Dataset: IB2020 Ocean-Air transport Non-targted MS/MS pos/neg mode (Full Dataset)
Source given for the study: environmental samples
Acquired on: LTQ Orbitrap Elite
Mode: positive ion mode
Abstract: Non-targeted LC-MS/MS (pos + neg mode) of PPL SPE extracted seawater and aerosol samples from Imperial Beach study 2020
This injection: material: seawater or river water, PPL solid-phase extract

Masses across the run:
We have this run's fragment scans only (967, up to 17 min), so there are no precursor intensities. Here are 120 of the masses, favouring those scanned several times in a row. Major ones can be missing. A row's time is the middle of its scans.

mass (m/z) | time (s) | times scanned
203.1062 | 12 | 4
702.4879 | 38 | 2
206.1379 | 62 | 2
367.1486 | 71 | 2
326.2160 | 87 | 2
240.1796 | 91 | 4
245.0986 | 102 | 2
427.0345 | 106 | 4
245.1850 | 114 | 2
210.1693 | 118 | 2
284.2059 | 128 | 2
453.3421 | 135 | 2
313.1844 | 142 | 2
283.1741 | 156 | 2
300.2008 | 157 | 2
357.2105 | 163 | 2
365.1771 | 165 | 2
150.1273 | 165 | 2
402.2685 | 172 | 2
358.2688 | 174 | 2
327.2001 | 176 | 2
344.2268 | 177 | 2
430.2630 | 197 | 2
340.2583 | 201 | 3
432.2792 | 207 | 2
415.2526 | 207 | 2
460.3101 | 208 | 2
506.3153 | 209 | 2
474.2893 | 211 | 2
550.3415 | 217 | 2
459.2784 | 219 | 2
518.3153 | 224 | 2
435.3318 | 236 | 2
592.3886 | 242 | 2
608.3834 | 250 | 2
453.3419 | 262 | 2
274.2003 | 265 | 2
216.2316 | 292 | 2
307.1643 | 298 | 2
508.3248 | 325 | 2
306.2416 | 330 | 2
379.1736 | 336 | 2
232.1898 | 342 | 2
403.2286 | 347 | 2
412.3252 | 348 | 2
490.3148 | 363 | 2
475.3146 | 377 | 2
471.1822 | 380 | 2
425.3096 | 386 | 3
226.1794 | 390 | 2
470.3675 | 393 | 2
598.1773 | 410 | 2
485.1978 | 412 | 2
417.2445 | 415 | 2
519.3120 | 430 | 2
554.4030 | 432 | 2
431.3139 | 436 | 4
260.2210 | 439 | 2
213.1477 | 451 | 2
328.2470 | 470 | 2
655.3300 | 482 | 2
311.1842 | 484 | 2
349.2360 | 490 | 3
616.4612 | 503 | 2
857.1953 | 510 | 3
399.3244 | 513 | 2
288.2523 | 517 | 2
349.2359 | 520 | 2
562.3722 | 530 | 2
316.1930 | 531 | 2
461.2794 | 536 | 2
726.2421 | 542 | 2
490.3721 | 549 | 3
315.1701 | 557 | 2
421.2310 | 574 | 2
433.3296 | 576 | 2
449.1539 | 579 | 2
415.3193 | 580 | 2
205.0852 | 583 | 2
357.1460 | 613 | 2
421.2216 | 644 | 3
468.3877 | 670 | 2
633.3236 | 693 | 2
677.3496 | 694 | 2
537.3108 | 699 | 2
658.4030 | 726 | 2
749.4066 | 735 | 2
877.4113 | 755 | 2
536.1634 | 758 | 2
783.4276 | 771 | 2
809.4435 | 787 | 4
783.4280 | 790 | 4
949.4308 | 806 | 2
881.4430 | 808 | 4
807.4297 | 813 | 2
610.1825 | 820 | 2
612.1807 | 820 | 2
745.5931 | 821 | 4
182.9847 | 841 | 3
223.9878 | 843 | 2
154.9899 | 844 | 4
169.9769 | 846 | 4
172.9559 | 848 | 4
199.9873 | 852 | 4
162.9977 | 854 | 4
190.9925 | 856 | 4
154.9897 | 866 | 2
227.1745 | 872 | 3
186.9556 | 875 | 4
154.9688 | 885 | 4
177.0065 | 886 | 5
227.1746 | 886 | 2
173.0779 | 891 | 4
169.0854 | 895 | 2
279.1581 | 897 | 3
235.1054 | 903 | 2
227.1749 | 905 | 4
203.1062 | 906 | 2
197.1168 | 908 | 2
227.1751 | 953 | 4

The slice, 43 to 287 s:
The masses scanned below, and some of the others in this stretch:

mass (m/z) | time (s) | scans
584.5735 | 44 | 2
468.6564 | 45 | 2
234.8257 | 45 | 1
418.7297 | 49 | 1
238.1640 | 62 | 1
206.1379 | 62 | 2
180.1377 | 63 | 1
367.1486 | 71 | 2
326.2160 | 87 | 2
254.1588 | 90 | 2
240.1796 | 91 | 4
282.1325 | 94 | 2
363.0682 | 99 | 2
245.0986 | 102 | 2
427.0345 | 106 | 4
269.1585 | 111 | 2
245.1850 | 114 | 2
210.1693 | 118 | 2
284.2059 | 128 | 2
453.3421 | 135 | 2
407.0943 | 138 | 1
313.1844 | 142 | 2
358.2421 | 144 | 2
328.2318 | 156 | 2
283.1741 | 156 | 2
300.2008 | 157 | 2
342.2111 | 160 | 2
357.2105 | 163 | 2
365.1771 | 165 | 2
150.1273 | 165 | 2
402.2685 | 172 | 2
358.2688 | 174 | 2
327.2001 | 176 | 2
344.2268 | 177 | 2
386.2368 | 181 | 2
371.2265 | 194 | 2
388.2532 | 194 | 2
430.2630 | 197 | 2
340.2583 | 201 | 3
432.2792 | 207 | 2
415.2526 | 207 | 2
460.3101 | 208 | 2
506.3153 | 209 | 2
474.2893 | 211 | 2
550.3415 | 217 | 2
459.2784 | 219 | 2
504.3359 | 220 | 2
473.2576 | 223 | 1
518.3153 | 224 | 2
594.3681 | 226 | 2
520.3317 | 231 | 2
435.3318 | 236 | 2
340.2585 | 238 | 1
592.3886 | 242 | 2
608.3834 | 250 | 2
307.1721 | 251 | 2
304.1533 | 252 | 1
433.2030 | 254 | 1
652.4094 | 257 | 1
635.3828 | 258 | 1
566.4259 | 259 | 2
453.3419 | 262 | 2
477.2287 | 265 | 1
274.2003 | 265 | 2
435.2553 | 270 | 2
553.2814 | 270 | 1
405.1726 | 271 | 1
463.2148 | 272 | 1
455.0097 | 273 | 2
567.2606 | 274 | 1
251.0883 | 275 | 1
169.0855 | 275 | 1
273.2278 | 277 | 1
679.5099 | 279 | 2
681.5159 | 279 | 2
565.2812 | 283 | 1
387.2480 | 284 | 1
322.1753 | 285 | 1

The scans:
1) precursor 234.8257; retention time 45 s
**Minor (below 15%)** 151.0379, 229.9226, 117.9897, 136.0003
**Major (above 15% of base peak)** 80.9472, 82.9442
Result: Reads as inorganic or metal-containing ion. Confidence 0.80.

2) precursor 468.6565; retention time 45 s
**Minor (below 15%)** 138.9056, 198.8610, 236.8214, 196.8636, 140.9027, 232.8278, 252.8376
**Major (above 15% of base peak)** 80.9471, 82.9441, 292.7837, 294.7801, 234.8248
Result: Reads as inorganic or metal-containing ion. Confidence 0.80.

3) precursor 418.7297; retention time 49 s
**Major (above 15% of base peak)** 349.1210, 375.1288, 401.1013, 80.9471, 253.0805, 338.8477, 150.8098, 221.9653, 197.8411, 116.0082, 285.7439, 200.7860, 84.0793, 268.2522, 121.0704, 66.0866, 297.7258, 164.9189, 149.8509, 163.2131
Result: Reads as inorganic or metal-containing ion. A better scan would help confirm this. Confidence 0.78.

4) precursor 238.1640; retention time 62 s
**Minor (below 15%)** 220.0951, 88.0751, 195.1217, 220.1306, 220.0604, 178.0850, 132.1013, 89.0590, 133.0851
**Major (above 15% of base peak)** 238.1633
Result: The ion is C10H24NO5+. Confidence 0.99. Class: Organooxygen compounds.
Peaks: 238.1633 precursor | 195.1217 C8H19O5+ | 133.0851 C6H13O3+ | 132.1013 C6H14NO2+ | 89.0590 C4H9O2+ | 88.0751 C4H10NO+

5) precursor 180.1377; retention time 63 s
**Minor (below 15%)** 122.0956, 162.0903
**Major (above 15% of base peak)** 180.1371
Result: Tentative composition C11H18NO+. Confidence 0.76.
Peaks: 180.1371 precursor | 122.0956 C8H12N+

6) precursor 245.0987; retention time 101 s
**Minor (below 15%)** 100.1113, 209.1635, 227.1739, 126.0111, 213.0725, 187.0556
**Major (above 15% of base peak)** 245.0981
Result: Tentative composition C9H18NaO6+. Another ion of the same compound would help confirm this.

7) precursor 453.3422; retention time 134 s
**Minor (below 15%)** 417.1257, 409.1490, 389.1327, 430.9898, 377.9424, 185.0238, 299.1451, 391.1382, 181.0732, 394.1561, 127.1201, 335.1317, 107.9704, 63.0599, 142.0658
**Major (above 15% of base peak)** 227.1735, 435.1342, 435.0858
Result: Tentative composition C24H45N4O4+. A better scan would help confirm this. Confidence 0.90.
Peaks: 227.1735 C12H23N2O2+

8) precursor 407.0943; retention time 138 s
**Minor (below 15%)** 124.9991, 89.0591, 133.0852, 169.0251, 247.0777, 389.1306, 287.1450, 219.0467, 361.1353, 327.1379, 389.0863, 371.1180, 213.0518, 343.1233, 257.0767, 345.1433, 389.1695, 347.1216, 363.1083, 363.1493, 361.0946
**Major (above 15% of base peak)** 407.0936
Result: Mass differences fit HCl to 371.1180, SO3 to 327.1379. Fragments with one fitting formula: 133.0852 C6H13O3+, 89.0591 C4H9O2+. Often a marker: 133.0852 (polyethylene glycol unit), 89.0591 (polyethylene glycol unit); isomers are possible. No formula scored well. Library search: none.

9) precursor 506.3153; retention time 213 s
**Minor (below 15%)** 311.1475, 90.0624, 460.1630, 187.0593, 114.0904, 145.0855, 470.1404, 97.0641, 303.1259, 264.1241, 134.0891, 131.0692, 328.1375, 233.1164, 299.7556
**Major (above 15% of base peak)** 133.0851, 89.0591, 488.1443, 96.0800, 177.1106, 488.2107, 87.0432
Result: Tentative composition C21H48NO12+. Confidence 0.58.
Peaks: 303.1259 C10H23O10+ | 233.1164 C14H17O3+ | 187.0593 C8H11O5+ | 177.1106 C8H17O4+ | 145.0855 C7H13O3+ | 133.0851 C6H13O3+ | 131.0692 C6H11O3+ | 97.0641 C6H9O+ | 89.0591 C4H9O2+ | 87.0432 C4H7O2+
Chance of each structure for C21H44O12 [M+NH4]+: 0.43 OCCOCCOCC(COCCOCCO)(COCCOCCO)COCCOCCO | 0.57 not listed

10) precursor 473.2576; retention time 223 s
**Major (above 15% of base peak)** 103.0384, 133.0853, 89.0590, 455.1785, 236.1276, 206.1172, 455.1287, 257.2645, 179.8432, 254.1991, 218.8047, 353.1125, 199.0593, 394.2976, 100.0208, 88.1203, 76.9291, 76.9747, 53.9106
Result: Tentative composition C20H41O12+. A better scan would help confirm this.

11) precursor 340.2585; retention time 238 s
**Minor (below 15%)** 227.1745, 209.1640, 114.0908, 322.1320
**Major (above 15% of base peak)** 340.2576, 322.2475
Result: [M+H]+ of C18H33N3O3, probably O=C1CCCCCNC(=O)CCCCCNC(=O)CCCCCN1. Confidence 0.74. Class: Lactams.
Peaks: 340.2576 precursor | 322.2475 C18H32N3O2+ | 227.1745 C12H23N2O2+ | 209.1640 C12H21N2O+ | 114.0908 C6H12NO+
Chance of each structure for C18H33N3O3 [M+H]+: 0.74 O=C1CCCCCNC(=O)CCCCCNC(=O)CCCCCN1 | 0.26 not listed

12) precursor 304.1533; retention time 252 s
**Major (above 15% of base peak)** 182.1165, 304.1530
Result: Neutral formula C17H21NO4 ([M+H]+); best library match Cocaine, SMILES COC(=O)C1C(OC(=O)c2ccccc2)CC2CCC1N2C. Compound class: Benzenoids > Benzene and substituted derivatives.
Peaks: 304.1530 precursor | 182.1165 C10H16NO2+

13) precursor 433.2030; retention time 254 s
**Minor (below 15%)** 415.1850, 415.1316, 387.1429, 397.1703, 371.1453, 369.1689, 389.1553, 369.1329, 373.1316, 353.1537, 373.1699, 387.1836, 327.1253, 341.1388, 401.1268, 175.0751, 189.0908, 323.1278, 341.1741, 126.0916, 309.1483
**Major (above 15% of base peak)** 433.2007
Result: Tentative composition C18H34NaO10+. Another ion of the same compound would help confirm this.

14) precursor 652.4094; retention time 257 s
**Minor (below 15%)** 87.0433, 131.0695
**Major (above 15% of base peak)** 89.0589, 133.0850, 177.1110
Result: C28H58O15, [M+NH4]+: HO-PEG14-OH or an isomer (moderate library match). OCCOCCOCCOCCOCCOCCOCCOCCOCCOCCOCCOCCOCCOCCO.
Peaks: 177.1110 C8H17O4+ | 133.0850 C6H13O3+ | 131.0695 C6H11O3+ | 89.0589 C4H9O2+ | 87.0433 C4H7O2+

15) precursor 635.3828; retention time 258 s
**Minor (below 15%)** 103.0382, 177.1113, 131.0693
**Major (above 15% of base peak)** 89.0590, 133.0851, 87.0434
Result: Elutes with scan 14, and the two masses fit one molecule, C28H58O15, as [M+NH4]+ there and [M+H]+ here. [M+H]+ of C28H58O15, probably HO-PEG14-OH, OCCOCCOCCOCCOCCOCCOCCOCCOCCOCCOCCOCCOCCOCCO. Confidence 0.72. Class: Organooxygen compounds.
Peaks: 177.1113 C8H17O4+ | 133.0851 C6H13O3+ | 131.0693 C6H11O3+ | 103.0382 C4H7O3+ | 89.0590 C4H9O2+ | 87.0434 C4H7O2+
Chance of each structure for C28H58O15 [M+H]+: 0.72 HO-PEG14-OH, OCCOCCOCCOCCOCCOCCOCCOCCOCCOCCOCCOCCOCCOCCO | 0.28 not listed

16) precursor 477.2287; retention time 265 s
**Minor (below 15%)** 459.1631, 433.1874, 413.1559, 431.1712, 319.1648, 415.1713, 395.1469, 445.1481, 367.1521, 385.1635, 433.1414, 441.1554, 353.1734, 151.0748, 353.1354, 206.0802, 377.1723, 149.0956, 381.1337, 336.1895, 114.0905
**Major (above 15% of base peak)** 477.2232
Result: Fragments with one fitting formula: 151.0748 C9H11O2+, 149.0956 C10H13O+, 114.0905 C6H12NO+. No formula scored well. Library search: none.

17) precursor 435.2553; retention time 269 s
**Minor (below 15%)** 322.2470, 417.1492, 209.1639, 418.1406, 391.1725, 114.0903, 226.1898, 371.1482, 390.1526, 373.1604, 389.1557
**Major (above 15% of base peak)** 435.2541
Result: The ion is C19H40NaO9+. Another ion of the same compound would help confirm this.

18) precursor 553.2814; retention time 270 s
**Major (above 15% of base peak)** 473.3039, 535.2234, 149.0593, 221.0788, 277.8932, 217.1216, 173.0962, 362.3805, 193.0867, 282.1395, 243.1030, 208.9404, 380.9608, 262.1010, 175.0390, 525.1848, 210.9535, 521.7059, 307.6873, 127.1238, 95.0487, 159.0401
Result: The ion is C23H46NaO13+. Another ion of the same compound would help confirm this.

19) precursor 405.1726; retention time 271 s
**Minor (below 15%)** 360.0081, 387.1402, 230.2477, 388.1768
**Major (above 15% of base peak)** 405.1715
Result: The ion is C16H30NaO10+. Another ion of the same compound would help confirm this.

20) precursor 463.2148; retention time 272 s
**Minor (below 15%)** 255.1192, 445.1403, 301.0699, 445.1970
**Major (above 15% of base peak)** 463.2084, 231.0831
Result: Ranked ion formulas (unconfirmed): C26H31N4O2S+, score 0.32. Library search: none.

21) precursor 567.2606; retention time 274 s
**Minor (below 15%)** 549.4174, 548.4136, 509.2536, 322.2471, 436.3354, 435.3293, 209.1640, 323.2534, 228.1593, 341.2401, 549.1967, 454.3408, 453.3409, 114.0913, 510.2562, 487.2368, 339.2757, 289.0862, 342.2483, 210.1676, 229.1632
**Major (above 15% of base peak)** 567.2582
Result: The ion is C23H44NaO14+. Another ion of the same compound would help confirm this.

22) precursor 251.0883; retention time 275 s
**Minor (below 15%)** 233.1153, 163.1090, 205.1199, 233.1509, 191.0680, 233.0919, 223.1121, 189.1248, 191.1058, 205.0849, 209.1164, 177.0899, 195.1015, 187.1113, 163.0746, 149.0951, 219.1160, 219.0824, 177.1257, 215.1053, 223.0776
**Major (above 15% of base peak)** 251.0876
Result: Tentative composition C11H16NaO5+. Another ion of the same compound would help confirm this.

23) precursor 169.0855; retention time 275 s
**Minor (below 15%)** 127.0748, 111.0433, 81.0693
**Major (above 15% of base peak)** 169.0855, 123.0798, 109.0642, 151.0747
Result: Ion C9H13O3+, likely [M+H]+ of C9H12O3; structure open. Confidence 0.83.
Peaks: 169.0855 precursor | 151.0747 C9H11O2+ | 127.0748 C7H11O2+ | 123.0798 C8H11O+ | 111.0433 C6H7O2+ | 109.0642 C7H9O+ | 81.0693 C6H9+
Chance of each structure for C9H12O3 [M+H]+: 0.11 3-methyl-2-(3-oxobutyl)-2H-furan-5-one, CC(=O)CCC1OC(=O)C=C1C | 0.04 3,5-dimethyl-5-(2-oxopropyl)furan-2-one, CC(=O)CC1(C)C=C(C)C(=O)O1 | 0.03 8-oxaspiro[4.5]decane-7,9-dione, O=C1CC2(CCCC2)CC(=O)O1 | 0.82 not listed

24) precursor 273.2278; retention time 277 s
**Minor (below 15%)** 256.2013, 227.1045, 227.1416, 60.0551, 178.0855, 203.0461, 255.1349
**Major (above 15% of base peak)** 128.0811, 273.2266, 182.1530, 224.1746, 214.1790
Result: Ion C13H29N4O2+, likely [M+H]+ of C13H28N4O2; structure open. Confidence 0.90.
Peaks: 273.2266 precursor | 256.2013 C13H26N3O2+ | 224.1746 C12H22N3O+ | 214.1790 C12H24NO2+ | 182.1530 C11H20NO+ | 128.0811 C5H10N3O+
Chance of each structure for C13H28N4O2 [M+H]+: 0.20 3-carbamimidamido-N-(2-methoxyheptyl)-2-methylpropanamide, CCCCCC(CNC(=O)C(C)CNC(=N)N)OC | 0.17 CCCCCC(CNC(=O)C(C)CNC=NN)OC | 0.63 not listed

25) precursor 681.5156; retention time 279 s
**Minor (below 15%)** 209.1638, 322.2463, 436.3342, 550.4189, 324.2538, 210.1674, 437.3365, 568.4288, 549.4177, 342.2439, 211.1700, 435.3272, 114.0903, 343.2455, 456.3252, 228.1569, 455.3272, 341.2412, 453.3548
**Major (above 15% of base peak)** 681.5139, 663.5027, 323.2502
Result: Tentative composition C36H67N6O6+. What was isolated is the M+2 isotope of that ion. Confidence 0.65.

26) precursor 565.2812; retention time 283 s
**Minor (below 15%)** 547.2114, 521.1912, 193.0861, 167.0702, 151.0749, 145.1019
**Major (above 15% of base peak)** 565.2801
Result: The ion is C24H46NaO13+. Another ion of the same compound would help confirm this.

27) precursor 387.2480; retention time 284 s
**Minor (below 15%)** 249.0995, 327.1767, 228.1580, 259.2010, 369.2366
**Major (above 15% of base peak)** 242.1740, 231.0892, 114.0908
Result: Ion C19H35N2O6+, likely [M+H]+ of C19H34N2O6; structure open. A better scan would help confirm this. Confidence 0.86.
Peaks: 369.2366 C19H33N2O5+ | 259.2010 C13H27N2O3+ | 242.1740 C13H24NO3+ | 228.1580 C12H22NO3+ | 114.0908 C6H12NO+
Chance of each structure for C19H34N2O6 [M+H]+: 0.13 COC(=O)CCCCCNC(=O)CCCCCNC(=O)CCCCC(=O)O (in silico) | 0.87 not listed

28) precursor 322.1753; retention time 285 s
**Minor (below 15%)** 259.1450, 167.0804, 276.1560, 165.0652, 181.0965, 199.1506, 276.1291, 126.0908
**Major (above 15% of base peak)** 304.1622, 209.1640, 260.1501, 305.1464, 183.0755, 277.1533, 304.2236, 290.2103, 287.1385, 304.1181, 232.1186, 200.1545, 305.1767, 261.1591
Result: Mass differences fit H2O + NH3 to 287.1385, CH3NO to 277.1533. Fragments with one fitting formula: 167.0804 C8H11N2O2+, 126.0908 C7H12NO+. No formula scored well. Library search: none.

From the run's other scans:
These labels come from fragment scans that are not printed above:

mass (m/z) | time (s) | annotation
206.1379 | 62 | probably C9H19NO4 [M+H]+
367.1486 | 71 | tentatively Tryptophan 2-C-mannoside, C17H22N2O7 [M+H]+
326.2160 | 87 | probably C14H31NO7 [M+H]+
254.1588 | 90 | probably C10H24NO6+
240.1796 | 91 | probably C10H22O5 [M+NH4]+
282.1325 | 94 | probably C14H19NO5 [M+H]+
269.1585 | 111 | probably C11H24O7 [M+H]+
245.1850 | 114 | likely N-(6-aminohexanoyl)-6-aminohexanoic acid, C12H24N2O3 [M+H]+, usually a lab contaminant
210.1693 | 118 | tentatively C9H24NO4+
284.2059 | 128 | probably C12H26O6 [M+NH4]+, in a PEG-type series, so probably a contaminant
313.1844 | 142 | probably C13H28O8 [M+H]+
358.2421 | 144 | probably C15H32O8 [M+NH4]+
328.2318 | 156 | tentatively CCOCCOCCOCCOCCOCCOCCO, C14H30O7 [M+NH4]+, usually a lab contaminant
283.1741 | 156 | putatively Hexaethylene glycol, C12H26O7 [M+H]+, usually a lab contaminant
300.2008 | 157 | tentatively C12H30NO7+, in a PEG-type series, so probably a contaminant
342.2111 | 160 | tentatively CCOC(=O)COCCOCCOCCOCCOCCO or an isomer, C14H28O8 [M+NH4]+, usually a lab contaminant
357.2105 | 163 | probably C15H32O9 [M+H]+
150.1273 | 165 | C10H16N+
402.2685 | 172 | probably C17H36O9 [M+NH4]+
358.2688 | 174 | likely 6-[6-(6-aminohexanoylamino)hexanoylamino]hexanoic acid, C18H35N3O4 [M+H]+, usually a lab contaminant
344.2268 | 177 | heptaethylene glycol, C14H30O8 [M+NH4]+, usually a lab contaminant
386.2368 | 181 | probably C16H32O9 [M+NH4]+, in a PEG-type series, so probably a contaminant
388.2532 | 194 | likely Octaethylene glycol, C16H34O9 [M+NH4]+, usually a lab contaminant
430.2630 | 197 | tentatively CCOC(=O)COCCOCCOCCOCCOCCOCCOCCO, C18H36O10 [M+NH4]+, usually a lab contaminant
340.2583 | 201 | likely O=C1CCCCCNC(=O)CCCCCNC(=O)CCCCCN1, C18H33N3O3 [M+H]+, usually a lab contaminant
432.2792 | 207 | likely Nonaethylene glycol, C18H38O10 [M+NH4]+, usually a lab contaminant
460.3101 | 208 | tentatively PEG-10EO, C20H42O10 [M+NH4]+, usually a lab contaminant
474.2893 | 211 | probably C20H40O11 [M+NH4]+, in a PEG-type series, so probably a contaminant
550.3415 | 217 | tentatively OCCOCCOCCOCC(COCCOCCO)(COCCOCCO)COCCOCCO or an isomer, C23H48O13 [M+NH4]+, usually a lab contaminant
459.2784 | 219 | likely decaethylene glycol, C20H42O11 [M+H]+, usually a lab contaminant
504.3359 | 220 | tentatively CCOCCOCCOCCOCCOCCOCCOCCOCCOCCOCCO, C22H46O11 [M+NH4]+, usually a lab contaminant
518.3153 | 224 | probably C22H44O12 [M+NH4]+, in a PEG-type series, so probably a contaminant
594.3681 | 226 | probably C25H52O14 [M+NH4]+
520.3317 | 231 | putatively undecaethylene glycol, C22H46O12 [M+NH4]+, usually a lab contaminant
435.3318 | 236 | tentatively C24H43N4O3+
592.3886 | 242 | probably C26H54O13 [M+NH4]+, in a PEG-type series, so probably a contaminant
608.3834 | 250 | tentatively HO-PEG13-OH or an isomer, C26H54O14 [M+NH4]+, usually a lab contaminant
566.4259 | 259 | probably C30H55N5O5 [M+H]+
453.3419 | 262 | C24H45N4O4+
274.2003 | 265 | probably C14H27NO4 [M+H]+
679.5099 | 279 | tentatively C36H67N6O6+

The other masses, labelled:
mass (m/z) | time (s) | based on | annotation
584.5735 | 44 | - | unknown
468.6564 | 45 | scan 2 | probably an inorganic or metal-containing ion
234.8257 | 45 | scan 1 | probably an inorganic or metal-containing ion
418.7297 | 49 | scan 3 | probably an inorganic or metal-containing ion
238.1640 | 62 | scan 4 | C10H24NO5+
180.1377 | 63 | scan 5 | tentatively C11H18NO+
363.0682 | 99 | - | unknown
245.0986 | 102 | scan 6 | tentatively C9H18NaO6+
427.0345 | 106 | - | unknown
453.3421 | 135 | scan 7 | tentatively C24H45N4O4+
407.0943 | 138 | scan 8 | unknown
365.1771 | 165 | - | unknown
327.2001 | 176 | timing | probably [M+H]+ of the molecule that gives 344.2268 (heptaethylene glycol), usually a lab contaminant
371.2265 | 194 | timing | probably [M+H]+ of the molecule that gives 388.2532 (likely Octaethylene glycol), usually a lab contaminant
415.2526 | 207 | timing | probably [M+H]+ of the molecule that gives 432.2792 (likely Nonaethylene glycol), usually a lab contaminant
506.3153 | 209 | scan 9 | tentatively C21H48NO12+
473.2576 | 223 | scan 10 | tentatively C20H41O12+
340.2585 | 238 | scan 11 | likely O=C1CCCCCNC(=O)CCCCCNC(=O)CCCCCN1, C18H33N3O3 [M+H]+, usually a lab contaminant
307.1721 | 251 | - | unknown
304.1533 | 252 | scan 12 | putatively Cocaine, C17H21NO4 [M+H]+
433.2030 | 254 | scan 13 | tentatively C18H34NaO10+
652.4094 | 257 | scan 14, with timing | probably [M+NH4]+ of the molecule that gives 635.3828 (likely HO-PEG14-OH), usually a lab contaminant
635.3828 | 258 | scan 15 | likely HO-PEG14-OH, C28H58O15 [M+H]+, usually a lab contaminant
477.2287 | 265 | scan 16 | unknown
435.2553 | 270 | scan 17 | probably C19H40NaO9+
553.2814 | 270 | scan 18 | probably C23H46NaO13+
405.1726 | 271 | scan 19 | probably C16H30NaO10+
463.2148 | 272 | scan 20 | unknown
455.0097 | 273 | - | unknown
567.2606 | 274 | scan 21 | probably C23H44NaO14+
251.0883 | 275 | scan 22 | tentatively C11H16NaO5+
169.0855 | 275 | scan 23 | probably C9H12O3 [M+H]+
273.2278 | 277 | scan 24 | probably C13H28N4O2 [M+H]+
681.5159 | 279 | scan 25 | perhaps an isotope peak of C36H67N6O6+
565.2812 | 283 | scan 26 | probably C24H46NaO13+
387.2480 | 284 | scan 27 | probably C19H34N2O6 [M+H]+
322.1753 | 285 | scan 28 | unknown

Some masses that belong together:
- At 177 s, 2 masses probably come from one molecule, heptaethylene glycol (C14H30O8), usually a lab contaminant: 344.2268 [M+NH4]+ and 327.2001 [M+H]+.
- At 194 s, 2 masses probably come from one molecule, likely Octaethylene glycol (C16H34O9), usually a lab contaminant: 388.2532 [M+NH4]+ and 371.2265 [M+H]+.
- At 207 s, 2 masses probably come from one molecule, likely Nonaethylene glycol (C18H38O10), usually a lab contaminant: 432.2792 [M+NH4]+ and 415.2526 [M+H]+.
- At 258 s, 2 masses probably come from one molecule, likely HO-PEG14-OH (C28H58O15), usually a lab contaminant: 635.3828 [M+H]+ and 652.4094 [M+NH4]+.